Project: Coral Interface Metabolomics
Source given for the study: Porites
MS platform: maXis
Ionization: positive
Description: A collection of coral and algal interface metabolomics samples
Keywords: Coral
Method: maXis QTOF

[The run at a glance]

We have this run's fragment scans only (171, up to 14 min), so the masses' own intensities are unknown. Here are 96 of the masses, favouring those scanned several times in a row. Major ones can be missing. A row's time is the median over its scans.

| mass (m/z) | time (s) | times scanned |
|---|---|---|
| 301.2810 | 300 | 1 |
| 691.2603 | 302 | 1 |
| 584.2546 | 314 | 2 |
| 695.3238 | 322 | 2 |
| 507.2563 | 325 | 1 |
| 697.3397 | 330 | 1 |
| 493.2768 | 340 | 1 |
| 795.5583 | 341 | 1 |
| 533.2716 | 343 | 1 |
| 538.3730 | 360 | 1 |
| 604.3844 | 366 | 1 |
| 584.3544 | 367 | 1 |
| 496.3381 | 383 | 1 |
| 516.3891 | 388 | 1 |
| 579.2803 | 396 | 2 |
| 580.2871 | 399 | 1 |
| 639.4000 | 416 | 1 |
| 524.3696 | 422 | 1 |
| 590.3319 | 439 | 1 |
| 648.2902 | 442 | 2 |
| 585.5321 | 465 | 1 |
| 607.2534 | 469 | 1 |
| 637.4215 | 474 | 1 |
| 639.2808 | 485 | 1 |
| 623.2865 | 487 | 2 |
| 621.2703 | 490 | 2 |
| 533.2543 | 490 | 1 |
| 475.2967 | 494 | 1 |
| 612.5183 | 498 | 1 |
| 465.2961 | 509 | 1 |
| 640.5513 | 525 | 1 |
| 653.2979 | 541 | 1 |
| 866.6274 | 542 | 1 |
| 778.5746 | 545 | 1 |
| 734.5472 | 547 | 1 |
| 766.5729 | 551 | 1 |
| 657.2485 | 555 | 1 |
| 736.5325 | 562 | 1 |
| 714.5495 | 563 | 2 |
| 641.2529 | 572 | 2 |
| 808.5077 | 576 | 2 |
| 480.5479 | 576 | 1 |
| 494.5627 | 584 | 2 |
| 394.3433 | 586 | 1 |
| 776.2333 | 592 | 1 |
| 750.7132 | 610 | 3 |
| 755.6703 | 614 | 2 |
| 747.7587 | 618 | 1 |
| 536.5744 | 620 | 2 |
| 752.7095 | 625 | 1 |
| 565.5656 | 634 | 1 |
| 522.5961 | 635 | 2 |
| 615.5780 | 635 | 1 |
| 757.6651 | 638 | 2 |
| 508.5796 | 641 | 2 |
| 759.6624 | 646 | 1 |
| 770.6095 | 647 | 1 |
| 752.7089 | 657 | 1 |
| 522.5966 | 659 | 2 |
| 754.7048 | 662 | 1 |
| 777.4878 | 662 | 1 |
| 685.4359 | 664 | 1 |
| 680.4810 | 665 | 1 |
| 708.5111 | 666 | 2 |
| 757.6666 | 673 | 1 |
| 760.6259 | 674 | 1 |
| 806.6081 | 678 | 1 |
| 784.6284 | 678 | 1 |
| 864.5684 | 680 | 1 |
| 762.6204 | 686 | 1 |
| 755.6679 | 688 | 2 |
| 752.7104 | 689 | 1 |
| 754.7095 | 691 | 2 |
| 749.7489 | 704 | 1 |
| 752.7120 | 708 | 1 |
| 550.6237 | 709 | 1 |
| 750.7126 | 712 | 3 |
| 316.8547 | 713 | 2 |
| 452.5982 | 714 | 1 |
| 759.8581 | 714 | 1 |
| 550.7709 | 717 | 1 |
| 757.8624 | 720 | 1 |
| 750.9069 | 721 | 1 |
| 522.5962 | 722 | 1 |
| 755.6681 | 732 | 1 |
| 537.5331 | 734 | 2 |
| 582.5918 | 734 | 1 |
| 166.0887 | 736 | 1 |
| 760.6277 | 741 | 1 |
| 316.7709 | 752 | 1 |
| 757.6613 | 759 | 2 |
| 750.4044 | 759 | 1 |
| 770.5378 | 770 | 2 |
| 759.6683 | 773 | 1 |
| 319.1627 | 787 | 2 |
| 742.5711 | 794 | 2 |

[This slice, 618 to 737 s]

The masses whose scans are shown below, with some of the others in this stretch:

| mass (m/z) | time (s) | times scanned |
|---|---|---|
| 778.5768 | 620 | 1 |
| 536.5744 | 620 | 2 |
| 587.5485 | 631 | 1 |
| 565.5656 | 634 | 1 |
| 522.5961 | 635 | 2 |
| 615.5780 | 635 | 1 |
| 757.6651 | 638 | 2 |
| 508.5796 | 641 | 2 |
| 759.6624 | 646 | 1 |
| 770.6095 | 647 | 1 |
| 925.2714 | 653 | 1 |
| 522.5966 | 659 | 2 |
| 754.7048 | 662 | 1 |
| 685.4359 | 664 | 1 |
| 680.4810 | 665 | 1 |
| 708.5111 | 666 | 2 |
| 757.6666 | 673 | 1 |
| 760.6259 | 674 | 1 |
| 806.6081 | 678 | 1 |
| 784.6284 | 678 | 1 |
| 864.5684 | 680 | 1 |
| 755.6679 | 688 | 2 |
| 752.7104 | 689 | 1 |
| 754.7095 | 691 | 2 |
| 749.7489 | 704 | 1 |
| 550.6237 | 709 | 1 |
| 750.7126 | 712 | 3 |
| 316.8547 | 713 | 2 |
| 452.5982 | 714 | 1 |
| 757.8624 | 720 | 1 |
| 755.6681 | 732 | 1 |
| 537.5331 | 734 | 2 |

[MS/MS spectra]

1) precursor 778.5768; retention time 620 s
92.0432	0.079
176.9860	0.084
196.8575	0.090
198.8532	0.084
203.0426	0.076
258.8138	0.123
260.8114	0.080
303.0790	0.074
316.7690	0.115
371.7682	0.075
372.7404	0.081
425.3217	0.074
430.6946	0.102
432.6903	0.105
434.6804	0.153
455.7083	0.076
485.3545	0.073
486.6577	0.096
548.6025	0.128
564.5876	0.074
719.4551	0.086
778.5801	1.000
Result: Tentative composition C43H81NNaO9+. This ion alone may not settle the call.

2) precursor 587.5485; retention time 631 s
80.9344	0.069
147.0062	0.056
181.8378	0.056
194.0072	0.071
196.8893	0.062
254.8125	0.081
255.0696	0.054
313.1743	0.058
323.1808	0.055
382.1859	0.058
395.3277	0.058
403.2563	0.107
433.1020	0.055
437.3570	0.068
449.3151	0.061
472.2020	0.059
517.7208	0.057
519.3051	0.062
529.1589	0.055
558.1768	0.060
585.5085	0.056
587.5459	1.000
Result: Tentative composition C36H72N2NaO2+. This ion alone may not settle the call.

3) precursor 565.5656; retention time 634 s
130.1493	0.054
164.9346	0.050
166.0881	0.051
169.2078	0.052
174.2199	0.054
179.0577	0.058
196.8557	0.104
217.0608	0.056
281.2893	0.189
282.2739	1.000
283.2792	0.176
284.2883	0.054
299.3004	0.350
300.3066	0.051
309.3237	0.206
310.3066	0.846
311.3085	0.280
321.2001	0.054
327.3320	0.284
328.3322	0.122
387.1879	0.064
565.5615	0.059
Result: Tentative composition C36H73N2O2+. A better scan would help confirm this. Much of the strong signal is not assigned to this ion.

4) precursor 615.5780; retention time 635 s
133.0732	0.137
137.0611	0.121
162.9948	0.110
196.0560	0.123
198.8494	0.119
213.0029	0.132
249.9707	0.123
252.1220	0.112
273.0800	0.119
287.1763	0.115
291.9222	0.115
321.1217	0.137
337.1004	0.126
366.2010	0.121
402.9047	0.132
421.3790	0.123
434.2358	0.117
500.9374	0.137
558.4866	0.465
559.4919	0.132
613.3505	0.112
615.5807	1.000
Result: Tentative composition C38H76N2NaO2+. This ion alone may not settle the call. Much of the strong signal is not assigned to this ion.

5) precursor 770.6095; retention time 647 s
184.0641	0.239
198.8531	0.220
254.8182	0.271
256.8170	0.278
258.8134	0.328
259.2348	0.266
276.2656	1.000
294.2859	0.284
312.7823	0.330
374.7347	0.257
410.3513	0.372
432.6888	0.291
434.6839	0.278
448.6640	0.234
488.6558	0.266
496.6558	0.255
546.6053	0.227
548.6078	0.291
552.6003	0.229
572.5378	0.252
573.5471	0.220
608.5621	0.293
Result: Tentative composition C44H84NO9+. A better scan would help confirm this. Much of the strong signal is not assigned to this ion.

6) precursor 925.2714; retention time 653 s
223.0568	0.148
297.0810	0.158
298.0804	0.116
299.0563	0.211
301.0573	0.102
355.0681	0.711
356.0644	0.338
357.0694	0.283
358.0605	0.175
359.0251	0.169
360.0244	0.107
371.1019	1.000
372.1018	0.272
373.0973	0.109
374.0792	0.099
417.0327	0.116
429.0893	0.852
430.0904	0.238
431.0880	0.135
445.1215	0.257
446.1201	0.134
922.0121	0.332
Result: Reads as siloxane background ion.

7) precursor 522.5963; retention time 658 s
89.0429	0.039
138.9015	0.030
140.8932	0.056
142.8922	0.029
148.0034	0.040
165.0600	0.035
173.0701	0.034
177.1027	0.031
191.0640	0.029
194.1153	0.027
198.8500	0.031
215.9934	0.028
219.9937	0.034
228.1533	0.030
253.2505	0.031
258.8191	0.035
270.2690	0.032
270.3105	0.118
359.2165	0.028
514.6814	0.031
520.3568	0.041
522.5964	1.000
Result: Tentative composition C36H76N+.

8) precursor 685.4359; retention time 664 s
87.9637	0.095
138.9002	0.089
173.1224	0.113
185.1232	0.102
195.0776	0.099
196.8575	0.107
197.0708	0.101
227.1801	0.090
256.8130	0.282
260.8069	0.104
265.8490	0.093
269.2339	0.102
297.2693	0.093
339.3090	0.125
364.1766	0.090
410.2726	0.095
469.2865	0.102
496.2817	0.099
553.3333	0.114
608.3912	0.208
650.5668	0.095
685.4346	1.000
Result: The ion is C42H63NaO4P+. This ion alone may not settle the call.

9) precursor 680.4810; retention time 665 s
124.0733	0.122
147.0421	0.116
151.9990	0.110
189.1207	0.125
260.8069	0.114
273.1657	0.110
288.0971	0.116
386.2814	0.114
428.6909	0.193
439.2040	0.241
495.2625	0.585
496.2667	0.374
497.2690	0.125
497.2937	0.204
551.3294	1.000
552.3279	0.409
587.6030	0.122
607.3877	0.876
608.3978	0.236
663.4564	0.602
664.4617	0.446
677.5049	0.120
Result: Tentative composition C42H67NO4P+. A better scan would help confirm this.

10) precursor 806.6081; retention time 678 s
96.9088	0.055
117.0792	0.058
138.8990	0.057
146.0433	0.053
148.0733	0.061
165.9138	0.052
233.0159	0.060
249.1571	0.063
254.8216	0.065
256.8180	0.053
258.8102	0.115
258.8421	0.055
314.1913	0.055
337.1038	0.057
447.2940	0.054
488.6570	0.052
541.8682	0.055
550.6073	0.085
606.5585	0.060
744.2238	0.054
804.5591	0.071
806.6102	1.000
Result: Tentative composition C45H85NNaO9+. This ion alone may not settle the call.

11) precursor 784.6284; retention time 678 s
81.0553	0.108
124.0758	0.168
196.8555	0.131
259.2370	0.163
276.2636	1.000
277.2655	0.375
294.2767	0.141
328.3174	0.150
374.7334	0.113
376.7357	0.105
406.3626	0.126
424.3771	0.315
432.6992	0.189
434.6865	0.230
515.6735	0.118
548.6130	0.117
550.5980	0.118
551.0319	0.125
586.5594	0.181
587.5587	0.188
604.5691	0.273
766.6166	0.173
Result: Tentative composition C45H86NO9+. Much of the strong signal is not assigned to this ion.

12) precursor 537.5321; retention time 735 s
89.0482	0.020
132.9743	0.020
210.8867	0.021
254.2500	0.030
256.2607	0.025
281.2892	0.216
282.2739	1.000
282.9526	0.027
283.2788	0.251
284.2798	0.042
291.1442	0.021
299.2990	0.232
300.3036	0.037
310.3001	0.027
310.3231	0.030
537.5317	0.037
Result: Tentative composition C34H69N2O2+. A better scan would help confirm this. Much of the strong signal is not assigned to this ion.

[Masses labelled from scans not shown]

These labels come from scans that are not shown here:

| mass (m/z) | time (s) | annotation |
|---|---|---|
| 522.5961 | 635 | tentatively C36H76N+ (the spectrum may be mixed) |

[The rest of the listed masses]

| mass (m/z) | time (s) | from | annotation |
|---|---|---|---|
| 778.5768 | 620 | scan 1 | tentatively C43H81NNaO9+ |
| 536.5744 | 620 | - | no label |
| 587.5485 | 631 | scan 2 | tentatively C36H72N2NaO2+ |
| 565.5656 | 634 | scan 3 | tentatively C36H73N2O2+ (the spectrum may be mixed) |
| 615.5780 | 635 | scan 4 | tentatively C38H76N2NaO2+ (the spectrum may be mixed) |
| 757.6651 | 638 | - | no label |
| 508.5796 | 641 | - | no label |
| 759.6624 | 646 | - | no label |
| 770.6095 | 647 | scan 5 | tentatively C44H84NO9+ (the spectrum may be mixed) |
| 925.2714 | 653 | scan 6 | probably a siloxane background ion |
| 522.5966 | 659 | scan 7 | tentatively C36H76N+ |
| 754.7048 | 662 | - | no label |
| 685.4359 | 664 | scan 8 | probably C42H63NaO4P+ |
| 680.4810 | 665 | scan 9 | tentatively C42H67NO4P+ |
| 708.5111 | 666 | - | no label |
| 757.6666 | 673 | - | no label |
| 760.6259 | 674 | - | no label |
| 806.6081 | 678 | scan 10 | tentatively C45H85NNaO9+ |
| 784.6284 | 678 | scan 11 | tentatively C45H86NO9+ (the spectrum may be mixed) |
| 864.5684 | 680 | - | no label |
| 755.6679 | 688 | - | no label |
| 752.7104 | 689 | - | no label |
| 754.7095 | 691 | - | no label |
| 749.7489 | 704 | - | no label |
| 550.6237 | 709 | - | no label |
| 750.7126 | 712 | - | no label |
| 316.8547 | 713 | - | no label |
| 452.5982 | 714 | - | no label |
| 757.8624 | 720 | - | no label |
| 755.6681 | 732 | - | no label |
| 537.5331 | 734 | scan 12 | tentatively C34H69N2O2+ (the spectrum may be mixed) |